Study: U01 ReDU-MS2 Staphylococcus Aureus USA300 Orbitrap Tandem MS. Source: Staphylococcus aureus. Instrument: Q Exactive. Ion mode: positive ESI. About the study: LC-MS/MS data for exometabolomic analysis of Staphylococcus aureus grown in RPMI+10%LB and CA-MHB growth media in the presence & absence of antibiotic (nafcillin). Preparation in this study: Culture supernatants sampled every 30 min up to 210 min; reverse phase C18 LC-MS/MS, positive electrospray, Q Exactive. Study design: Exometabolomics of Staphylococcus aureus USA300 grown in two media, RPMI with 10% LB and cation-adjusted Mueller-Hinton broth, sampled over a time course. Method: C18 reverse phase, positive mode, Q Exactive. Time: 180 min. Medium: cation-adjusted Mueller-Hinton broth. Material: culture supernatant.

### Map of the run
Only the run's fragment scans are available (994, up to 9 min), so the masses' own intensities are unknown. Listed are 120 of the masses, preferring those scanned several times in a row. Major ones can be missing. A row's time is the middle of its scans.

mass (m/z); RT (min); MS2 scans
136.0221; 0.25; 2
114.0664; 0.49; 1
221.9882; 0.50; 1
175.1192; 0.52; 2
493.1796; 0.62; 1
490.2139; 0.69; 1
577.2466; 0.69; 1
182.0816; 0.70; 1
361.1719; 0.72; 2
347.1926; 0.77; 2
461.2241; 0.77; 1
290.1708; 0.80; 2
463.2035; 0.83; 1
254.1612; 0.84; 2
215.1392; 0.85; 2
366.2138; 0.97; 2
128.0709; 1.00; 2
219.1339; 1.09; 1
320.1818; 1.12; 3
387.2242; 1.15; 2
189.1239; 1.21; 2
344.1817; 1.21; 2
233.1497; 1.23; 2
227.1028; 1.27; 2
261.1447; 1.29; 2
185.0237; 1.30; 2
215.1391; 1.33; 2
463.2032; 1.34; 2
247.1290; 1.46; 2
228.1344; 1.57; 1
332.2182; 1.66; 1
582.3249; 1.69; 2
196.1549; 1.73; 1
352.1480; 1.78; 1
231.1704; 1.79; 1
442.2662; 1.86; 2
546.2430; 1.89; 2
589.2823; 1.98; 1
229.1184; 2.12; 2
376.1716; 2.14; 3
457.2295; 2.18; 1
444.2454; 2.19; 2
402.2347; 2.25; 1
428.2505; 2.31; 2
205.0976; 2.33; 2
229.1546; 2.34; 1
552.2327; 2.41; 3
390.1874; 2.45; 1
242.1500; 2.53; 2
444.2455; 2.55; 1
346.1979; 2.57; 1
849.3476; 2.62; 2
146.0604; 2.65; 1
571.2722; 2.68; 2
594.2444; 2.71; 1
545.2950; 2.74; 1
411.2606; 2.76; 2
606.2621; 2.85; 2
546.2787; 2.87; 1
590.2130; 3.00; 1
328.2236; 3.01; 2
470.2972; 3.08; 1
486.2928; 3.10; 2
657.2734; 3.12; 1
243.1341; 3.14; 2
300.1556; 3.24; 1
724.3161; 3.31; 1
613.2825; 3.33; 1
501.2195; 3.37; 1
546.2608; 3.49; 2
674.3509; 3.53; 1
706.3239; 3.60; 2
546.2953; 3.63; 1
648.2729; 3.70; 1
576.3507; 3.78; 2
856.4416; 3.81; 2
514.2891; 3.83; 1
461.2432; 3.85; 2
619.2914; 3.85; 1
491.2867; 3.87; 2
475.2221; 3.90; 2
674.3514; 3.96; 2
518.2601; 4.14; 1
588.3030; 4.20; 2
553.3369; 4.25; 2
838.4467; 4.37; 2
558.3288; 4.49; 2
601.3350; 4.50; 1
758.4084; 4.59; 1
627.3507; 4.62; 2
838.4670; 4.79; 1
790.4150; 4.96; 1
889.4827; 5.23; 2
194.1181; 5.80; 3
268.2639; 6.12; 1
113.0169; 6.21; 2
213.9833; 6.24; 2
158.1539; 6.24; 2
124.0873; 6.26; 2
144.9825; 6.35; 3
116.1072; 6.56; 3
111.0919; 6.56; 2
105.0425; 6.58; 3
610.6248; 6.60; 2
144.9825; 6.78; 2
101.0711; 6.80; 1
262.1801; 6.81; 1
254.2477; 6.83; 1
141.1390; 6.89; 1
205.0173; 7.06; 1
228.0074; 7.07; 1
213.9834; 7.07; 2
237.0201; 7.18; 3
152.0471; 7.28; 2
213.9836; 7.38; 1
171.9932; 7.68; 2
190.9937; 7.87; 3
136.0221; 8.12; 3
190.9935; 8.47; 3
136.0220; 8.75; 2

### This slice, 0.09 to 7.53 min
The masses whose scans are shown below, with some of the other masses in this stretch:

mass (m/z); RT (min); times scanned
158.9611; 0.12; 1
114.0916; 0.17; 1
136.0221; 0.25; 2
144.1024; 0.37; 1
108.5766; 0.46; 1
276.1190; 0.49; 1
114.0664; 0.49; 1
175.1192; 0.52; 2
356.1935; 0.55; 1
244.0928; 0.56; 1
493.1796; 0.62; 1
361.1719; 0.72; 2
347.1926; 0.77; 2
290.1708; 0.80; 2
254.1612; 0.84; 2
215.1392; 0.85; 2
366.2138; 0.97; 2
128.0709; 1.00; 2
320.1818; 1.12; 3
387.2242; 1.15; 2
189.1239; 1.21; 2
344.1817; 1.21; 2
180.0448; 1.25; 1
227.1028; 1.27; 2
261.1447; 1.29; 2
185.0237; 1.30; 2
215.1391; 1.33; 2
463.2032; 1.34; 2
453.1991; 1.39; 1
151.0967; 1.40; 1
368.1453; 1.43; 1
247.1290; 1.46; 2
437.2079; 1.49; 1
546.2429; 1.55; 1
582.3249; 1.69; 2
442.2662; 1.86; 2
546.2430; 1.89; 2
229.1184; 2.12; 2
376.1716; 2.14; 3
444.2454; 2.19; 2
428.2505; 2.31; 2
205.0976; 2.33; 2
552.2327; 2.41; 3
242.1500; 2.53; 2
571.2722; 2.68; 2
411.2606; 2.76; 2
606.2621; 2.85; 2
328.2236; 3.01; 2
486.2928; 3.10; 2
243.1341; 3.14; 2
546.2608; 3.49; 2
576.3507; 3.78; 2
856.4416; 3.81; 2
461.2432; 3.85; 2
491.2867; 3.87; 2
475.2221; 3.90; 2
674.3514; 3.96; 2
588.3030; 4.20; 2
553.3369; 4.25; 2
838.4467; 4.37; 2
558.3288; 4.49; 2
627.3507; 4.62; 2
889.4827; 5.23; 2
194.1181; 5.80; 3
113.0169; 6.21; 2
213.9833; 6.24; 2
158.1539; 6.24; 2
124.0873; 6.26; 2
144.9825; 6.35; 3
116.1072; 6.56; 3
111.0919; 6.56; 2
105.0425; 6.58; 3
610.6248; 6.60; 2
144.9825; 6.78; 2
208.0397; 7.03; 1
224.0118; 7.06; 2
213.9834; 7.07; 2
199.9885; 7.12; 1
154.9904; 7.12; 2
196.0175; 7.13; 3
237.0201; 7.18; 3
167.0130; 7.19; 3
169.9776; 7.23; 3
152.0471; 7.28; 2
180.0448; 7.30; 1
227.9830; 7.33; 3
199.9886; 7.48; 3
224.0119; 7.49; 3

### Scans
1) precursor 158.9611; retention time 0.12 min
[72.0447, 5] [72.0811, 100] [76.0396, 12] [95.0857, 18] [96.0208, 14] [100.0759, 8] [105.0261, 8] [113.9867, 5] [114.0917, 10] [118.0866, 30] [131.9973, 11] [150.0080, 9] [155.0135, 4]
No confident match or formula.

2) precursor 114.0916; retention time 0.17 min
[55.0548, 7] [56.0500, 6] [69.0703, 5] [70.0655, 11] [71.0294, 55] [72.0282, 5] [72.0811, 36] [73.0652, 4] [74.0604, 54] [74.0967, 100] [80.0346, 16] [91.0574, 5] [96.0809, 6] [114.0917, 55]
Ion C6H12NO+, likely [M+H]+ of C6H11NO; structure open. (p = 0.86).
Fragment ions:
55.0548 C4H7+ (C2H5NO lost)
56.0500 C3H6N+ (C3H6O lost)
69.0703 C5H9+ (CH3NO lost)
70.0655 C4H8N+ (C2H4O lost)
72.0811 C4H10N+ (C2H2O lost)
73.0652 C4H9O+ (C2H3N lost)
74.0604 C3H8NO+ (C3H4 lost)
96.0809 C6H10N+ (H2O lost)
114.0917 C6H12NO+ (precursor)

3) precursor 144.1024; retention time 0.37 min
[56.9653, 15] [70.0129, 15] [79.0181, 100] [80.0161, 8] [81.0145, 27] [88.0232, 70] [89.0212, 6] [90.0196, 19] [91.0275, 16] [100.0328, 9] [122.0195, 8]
Tentative composition C7H14NO2+. Some main peaks are unassigned, so the spectrum may be mixed.

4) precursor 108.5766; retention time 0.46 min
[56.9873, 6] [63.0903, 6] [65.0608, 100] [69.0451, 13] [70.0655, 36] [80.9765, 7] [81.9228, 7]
Unassigned.

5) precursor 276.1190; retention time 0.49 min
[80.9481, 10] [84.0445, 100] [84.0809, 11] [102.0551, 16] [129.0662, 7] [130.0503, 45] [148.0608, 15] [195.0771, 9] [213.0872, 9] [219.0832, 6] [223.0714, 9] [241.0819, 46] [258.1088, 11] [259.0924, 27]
Ion C10H18N3O6+, likely [M+H]+ of C10H17N3O6; structure open. (p = 0.95). Likely class: Carboxylic acids and derivatives.
Fragment ions:
84.0445 C4H6NO+ (C6H12N2O5 lost)
84.0809 C5H10N+ (C5H8N2O6 lost)
102.0551 C4H8NO2+ (C6H10N2O4 lost)
129.0662 C5H9N2O2+ (C5H9NO4 lost)
130.0503 C5H8NO3+ (C5H10N2O3 lost)
148.0608 C5H10NO4+ (C5H8N2O2 lost)
195.0771 C9H11N2O3+
213.0872 C9H13N2O4+ (CH5NO2 lost)
223.0714 C10H11N2O4+ (2 H2O + NH3 lost)
241.0819 C10H13N2O5+ (H2O + NH3 lost)
258.1088 C10H16N3O5+ (H2O lost)
259.0924 C10H15N2O6+ (NH3 lost)
Candidates for C10H17N3O6 [M+H]+, with the chance of each:
Gln-Glu, NC(=O)CCC(N)C(=O)NC(CCC(=O)O)C(=O)O (7%)
Glu-Gln, NC(=O)CCC(NC(=O)C(N)CCC(=O)O)C(=O)O (7%)
gamma-Glutamylglutamine, NC(=O)CCC(NC(=O)CCC(N)C(=O)O)C(=O)O (6%)
something else (80%)

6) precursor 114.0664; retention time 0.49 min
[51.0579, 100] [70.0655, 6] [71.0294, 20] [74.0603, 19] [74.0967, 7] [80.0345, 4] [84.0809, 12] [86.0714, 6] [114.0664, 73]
Tentative composition C4H8N3O+. Some main peaks are unassigned, so the spectrum may be mixed.

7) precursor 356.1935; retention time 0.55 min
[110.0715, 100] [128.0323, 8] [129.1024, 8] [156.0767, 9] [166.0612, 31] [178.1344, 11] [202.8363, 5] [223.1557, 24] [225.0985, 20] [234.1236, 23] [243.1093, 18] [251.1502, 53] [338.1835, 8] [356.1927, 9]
[M+H]+ of C15H25N5O5; a weak lead is CC(C)CC(N)C(=O)NC(Cc1cnc[nH]1)C(=O)NC(CO)C(=O)O or something close to it. (p = 0.52). Likely class: Polypeptides.
Fragment ions:
110.0715 C5H8N3+
129.1024 C6H13N2O+
156.0767 C6H10N3O2+
166.0612 C7H8N3O2+ (C8H18N2O3 lost)
178.1344 C10H16N3+ (C5H10N2O5 lost)
223.1557 C11H19N4O+ (C4H7NO4 lost)
225.0985 C9H13N4O3+ (C6H13NO2 lost)
234.1236 C12H16N3O2+ (C3H10N2O3 lost)
243.1093 C9H15N4O4+ (C6H11NO lost)
251.1502 C12H19N4O2+ (C3H7NO3 lost)
338.1835 C15H24N5O4+ (H2O lost)
356.1927 C15H26N5O5+ (precursor)
Candidates for C15H25N5O5 [M+H]+, with the chance of each:
CC(C)CC(N)C(=O)NC(Cc1cnc[nH]1)C(=O)NC(CO)C(=O)O (24%)
something else (76%)

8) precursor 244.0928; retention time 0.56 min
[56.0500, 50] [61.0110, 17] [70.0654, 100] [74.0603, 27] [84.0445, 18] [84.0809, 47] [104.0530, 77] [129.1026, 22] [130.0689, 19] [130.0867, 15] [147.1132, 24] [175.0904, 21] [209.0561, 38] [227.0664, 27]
Tentative composition C9H14N3O5+. (p = 0.81).
Fragment ions:
56.0500 C3H6N+ (C6H8N2O5 lost)
70.0654 C4H8N+ (C5H6N2O5 lost)
74.0603 C3H8NO+ (C6H6N2O4 lost)
84.0445 C4H6NO+ (C5H8N2O4 lost)
84.0809 C5H10N+ (C4H4N2O5 lost)
129.1026 C6H13N2O+ (C3HNO4 lost)
130.0867 C6H12NO2+ (C3H2N2O3 lost)
209.0561 C9H9N2O4+ (H2O + NH3 lost)
227.0664 C9H11N2O5+ (NH3 lost)

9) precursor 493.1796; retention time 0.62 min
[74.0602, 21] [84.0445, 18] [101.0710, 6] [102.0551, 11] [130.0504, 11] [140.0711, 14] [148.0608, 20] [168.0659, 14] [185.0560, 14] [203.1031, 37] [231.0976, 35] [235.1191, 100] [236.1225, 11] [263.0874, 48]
Fragments with one fitting formula: 168.0659 C8H10NO3+, 148.0608 C5H10NO4+, 140.0711 C7H10NO2+, 130.0504 C5H8NO3+, 102.0551 C4H8NO2+, 101.0710 C4H9N2O+, 84.0445 C4H6NO+, 74.0602 C3H8NO+. Often a marker: 84.0445 (glutamate or glutamine fragment); isomers are possible.

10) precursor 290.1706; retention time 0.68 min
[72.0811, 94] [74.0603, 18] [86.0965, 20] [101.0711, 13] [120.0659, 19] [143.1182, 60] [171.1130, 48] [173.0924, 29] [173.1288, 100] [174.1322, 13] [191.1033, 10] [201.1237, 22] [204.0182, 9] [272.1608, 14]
[M+H]+ of C12H23N3O5; a weak lead is Val-Ala-Thr, CC(NC(=O)C(N)C(C)C)C(=O)NC(C(=O)O)C(C)O or something close to it. (p = 0.51).
Fragment ions:
72.0811 C4H10N+
74.0603 C3H8NO+
86.0965 C5H12N+
101.0711 C4H9N2O+ (C8H15NO4 lost)
120.0659 C4H10NO3+ (C8H14N2O2 lost)
143.1182 C7H15N2O+ (C5H9NO4 lost)
171.1130 C8H15N2O2+ (C4H9NO3 lost)
173.0924 C7H13N2O3+ (C5H11NO2 lost)
173.1288 C8H17N2O2+ (C4H7NO3 lost)
191.1033 C7H15N2O4+ (C5H9NO lost)
201.1237 C9H17N2O3+ (C3H7NO2 lost)
272.1608 C12H22N3O4+ (H2O lost)
Candidates for C12H23N3O5 [M+H]+, with the chance of each:
Val-Ala-Thr, CC(NC(=O)C(N)C(C)C)C(=O)NC(C(=O)O)C(C)O (35%)
something else (65%)

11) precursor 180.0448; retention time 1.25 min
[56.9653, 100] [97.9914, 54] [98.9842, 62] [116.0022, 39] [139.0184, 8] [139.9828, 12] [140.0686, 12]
Likely calcium adduct ion: CaC6H10N3O+. (p = 0.73)

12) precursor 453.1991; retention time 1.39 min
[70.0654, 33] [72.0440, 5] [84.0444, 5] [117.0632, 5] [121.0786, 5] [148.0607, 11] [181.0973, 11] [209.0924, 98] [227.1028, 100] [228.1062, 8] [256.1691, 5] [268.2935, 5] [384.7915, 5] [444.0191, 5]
Tentative composition C20H29N4O8+. (p = 0.77).
Fragment ions:
70.0654 C4H8N+
72.0440 C3H6NO+
84.0444 C4H6NO+
148.0607 C5H10NO4+
181.0973 C9H13N2O2+
209.0924 C10H13N2O3+
227.1028 C10H15N2O4+

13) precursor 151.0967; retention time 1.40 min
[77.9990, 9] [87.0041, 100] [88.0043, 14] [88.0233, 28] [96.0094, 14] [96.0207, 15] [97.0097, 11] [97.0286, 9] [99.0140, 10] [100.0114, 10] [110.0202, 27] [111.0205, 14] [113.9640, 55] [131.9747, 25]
Tentative composition C6H15O4+. Some main peaks are unassigned, so the spectrum may be mixed.

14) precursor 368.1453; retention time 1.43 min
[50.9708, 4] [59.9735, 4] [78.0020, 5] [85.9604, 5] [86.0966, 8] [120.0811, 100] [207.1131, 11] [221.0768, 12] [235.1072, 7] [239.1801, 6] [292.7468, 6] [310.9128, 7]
[M+H]+ of C16H21N3O7; a weak lead is Phe-Ser-Asp, NC(Cc1ccccc1)C(=O)NC(CO)C(=O)NC(CC(=O)O)C(=O)O or something close to it. (p = 0.54). Likely class: Polypeptides.
Fragment ions:
86.0966 C5H12N+
120.0811 C8H10N+
207.1131 C11H15N2O2+ (C5H7NO5 lost)
221.0768 C7H13N2O6+ (C9H9NO lost)
235.1072 C12H15N2O3+ (C4H7NO4 lost)

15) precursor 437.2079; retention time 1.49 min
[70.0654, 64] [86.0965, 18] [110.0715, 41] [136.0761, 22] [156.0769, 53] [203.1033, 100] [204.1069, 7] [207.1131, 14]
Fragments with one fitting formula: 156.0769 C6H10N3O2+, 136.0761 C8H10NO+, 110.0715 C5H8N3+, 86.0965 C5H12N+, 70.0654 C4H8N+. Often a marker: 136.0761 (tyrosine immonium), 110.0715 (histidine immonium), 86.0965 (leucine or isoleucine immonium); isomers are possible.

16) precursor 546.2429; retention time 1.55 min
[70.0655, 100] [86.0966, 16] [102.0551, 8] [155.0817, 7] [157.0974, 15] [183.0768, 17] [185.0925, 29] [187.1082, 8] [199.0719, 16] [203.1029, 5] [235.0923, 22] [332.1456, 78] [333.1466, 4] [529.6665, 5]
Ion C22H36N5O11+, likely [M+H]+ of C22H35N5O11; structure open. This scan alone may not settle the call. (p = 0.76).
Fragment ions:
70.0655 C4H8N+
86.0966 C5H12N+
102.0551 C4H8NO2+
155.0817 C7H11N2O2+
157.0974 C7H13N2O2+
183.0768 C8H11N2O3+
185.0925 C8H13N2O3+
187.1082 C8H15N2O3+
199.0719 C8H11N2O4+
203.1029 C8H15N2O4+
235.0923 C8H15N2O6+
332.1456 C13H22N3O7+
Candidates for C22H35N5O11 [M+H]+, with the chance of each:
CC(C)C(NC(=O)C(N)CC(=O)O)C(=O)N1CCCC1C(=O)NC(CO)C(=O)NC(CCC(=O)O)C(=O)O (in silico) (15%)
something else (85%)

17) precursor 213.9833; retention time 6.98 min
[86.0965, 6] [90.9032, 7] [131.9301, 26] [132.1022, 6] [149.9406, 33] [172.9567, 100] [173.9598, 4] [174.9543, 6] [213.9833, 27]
Likely inorganic or metal-containing ion. (p = 0.80)

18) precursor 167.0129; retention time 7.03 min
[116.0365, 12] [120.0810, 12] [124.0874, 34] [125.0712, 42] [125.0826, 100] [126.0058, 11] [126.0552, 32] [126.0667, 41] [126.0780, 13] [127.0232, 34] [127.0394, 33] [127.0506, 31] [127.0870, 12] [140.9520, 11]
Not annotated.

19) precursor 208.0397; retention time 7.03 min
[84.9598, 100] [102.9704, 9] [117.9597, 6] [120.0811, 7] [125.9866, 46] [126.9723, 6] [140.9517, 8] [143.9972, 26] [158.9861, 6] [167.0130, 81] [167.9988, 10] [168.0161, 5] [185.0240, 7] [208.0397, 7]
Likely calcium adduct ion: CaC7H10N3O2+. (p = 0.60)

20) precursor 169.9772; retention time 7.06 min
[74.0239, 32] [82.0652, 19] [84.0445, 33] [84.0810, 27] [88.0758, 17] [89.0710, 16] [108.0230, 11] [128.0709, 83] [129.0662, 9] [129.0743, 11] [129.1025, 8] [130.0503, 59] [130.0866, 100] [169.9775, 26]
Fragments with one fitting formula: 74.0239 C2H4NO2+.

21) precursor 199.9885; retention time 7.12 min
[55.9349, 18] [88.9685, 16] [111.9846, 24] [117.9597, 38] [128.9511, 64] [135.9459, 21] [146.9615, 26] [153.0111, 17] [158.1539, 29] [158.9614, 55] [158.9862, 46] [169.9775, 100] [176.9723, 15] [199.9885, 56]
Likely inorganic or metal-containing ion. (p = 0.80)

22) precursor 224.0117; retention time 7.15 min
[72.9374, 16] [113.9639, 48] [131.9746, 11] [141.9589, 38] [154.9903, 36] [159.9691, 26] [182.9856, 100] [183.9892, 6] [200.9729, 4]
Likely inorganic or metal-containing ion. (p = 0.80)

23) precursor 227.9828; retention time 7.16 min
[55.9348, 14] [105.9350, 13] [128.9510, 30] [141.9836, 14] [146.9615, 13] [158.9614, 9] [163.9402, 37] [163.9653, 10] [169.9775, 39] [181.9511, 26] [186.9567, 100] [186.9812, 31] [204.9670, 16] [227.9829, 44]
Likely inorganic or metal-containing ion. (p = 0.80)

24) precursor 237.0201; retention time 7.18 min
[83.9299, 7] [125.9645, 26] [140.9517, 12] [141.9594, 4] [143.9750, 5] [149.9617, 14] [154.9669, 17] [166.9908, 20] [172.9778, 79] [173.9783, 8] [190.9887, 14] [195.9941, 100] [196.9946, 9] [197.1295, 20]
Likely metal adduct ion. (p = 0.66)

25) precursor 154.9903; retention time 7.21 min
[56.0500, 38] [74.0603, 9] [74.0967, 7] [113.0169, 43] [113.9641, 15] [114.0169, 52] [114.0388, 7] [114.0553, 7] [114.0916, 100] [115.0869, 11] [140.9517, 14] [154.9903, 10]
Unassigned.

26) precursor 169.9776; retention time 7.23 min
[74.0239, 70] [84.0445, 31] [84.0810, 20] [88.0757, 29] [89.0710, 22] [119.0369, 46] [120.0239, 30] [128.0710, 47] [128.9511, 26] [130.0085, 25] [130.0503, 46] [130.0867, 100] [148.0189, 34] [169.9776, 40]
Fragments with one fitting formula: 74.0239 C2H4NO2+.

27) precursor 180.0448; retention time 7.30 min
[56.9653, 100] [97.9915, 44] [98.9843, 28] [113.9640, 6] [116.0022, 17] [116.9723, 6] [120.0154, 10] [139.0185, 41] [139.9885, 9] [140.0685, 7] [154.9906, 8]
Likely calcium adduct ion: CaC6H10N3O+. This scan alone may not settle the call. (p = 0.72)

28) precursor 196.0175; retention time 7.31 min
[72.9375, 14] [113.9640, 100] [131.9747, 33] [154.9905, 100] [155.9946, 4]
Likely inorganic or metal-containing ion. (p = 0.80)

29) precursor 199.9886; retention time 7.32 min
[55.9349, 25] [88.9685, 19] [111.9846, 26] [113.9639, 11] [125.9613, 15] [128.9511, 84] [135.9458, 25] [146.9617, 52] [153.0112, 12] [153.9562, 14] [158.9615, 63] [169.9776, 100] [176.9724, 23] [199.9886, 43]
Likely inorganic or metal-containing ion. (p = 0.80)

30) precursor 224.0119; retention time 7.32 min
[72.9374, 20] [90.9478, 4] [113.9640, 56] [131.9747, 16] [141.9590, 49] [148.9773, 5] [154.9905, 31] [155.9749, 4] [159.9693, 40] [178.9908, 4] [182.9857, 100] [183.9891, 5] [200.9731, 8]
Likely inorganic or metal-containing ion. (p = 0.80)

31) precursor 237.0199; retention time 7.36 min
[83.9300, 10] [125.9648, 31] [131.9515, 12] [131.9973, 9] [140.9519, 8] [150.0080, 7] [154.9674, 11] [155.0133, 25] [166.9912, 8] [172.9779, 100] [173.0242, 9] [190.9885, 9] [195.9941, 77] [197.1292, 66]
Likely metal adduct ion. (p = 0.66)

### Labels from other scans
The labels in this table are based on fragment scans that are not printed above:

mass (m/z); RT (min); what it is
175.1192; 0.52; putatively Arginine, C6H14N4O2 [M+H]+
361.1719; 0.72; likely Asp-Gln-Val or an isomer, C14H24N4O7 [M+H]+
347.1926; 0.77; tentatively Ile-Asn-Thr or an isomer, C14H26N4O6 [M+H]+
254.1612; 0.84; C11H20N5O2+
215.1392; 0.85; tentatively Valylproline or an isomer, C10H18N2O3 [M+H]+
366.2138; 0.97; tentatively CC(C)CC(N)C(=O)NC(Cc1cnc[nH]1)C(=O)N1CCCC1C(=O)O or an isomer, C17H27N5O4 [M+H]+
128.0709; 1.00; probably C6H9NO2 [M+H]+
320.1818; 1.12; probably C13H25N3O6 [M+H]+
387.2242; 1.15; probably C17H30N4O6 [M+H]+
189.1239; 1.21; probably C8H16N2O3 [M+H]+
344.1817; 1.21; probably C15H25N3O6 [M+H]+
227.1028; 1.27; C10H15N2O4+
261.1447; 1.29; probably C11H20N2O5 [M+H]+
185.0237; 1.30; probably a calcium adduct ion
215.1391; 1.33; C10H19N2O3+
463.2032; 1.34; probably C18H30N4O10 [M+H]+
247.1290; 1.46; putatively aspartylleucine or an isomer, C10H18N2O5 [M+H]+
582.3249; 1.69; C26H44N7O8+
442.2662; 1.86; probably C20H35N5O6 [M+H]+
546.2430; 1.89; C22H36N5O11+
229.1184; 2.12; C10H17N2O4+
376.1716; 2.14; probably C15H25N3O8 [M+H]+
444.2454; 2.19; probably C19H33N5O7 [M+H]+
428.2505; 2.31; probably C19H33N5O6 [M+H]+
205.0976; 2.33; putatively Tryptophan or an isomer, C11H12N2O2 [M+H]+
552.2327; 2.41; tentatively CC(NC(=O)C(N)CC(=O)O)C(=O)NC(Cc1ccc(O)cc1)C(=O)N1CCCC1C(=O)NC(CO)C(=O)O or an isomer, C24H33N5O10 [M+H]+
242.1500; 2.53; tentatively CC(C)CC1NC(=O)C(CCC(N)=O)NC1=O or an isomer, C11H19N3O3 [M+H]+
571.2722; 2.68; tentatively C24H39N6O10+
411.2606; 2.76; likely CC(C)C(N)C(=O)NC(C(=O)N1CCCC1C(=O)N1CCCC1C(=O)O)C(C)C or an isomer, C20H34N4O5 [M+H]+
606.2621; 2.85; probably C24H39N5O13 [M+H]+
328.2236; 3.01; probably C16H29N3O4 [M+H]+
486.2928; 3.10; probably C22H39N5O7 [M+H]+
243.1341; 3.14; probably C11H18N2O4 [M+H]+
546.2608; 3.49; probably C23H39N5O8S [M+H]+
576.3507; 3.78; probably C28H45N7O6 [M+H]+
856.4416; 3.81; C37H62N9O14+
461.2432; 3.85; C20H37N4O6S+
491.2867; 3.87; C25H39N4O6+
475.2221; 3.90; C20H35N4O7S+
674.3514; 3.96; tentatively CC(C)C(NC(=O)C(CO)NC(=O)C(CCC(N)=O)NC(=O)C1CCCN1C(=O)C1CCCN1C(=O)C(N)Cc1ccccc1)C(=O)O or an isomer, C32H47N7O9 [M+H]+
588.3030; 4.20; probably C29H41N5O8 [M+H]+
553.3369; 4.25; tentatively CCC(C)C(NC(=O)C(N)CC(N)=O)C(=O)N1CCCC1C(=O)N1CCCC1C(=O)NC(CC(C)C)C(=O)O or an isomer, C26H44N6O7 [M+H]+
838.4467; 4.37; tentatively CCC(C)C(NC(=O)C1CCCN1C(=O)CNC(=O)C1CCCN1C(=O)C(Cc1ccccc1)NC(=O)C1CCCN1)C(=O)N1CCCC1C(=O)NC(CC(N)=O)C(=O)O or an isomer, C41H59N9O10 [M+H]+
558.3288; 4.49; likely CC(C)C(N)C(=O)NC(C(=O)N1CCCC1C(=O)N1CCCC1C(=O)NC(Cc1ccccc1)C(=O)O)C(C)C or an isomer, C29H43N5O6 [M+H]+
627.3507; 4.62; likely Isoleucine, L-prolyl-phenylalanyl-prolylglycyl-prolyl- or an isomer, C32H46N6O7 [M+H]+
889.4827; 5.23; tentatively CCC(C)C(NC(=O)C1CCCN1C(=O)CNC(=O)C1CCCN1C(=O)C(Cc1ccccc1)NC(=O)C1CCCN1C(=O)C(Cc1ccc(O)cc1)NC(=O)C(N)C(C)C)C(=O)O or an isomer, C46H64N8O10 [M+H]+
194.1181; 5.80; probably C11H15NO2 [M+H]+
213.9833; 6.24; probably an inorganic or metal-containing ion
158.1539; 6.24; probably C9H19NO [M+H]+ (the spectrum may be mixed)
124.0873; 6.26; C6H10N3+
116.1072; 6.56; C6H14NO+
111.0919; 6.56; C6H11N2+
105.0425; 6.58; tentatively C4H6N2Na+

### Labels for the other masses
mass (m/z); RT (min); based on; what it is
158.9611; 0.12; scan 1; unassigned
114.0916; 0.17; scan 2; probably C6H11NO [M+H]+
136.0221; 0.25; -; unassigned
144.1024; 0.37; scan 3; tentatively C7H14NO2+ (the spectrum may be mixed)
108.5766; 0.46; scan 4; unassigned
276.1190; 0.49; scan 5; probably C10H17N3O6 [M+H]+
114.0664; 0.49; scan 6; tentatively C4H8N3O+ (the spectrum may be mixed)
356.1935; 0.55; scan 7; tentatively CC(C)CC(N)C(=O)NC(Cc1cnc[nH]1)C(=O)NC(CO)C(=O)O or an isomer, C15H25N5O5 [M+H]+
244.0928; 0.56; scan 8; tentatively C9H14N3O5+
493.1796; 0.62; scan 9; unassigned
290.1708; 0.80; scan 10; tentatively Val-Ala-Thr or an isomer, C12H23N3O5 [M+H]+
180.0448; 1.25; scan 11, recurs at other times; probably a calcium adduct ion (perhaps background, or a peak's tail)
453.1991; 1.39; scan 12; tentatively C20H29N4O8+
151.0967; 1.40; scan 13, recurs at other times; tentatively C6H15O4+ (the spectrum may be mixed) (perhaps background, or a peak's tail)
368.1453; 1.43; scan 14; tentatively Phe-Ser-Asp or an isomer, C16H21N3O7 [M+H]+
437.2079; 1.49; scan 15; unassigned
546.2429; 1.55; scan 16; probably C22H35N5O11 [M+H]+
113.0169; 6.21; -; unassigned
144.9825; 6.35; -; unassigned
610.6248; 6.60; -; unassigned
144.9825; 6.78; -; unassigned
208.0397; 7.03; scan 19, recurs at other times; probably a calcium adduct ion (perhaps background, or a peak's tail)
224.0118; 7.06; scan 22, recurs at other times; probably an inorganic or metal-containing ion (perhaps background, or a peak's tail)
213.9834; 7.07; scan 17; probably an inorganic or metal-containing ion
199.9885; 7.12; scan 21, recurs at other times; probably an inorganic or metal-containing ion (perhaps background, or a peak's tail)
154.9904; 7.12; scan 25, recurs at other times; unassigned (perhaps background, or a peak's tail)
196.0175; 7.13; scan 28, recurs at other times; probably an inorganic or metal-containing ion (perhaps background, or a peak's tail)
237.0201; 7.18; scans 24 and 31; probably a metal adduct ion
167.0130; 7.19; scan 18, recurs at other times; unassigned (perhaps background, or a peak's tail)
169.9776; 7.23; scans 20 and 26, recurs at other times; unassigned (perhaps background, or a peak's tail)
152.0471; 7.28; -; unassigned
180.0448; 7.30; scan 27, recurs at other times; probably a calcium adduct ion (perhaps background, or a peak's tail)
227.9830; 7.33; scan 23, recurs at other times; probably an inorganic or metal-containing ion (perhaps background, or a peak's tail)
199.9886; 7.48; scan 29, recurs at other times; probably an inorganic or metal-containing ion (perhaps background, or a peak's tail)
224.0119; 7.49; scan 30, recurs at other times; probably an inorganic or metal-containing ion (perhaps background, or a peak's tail)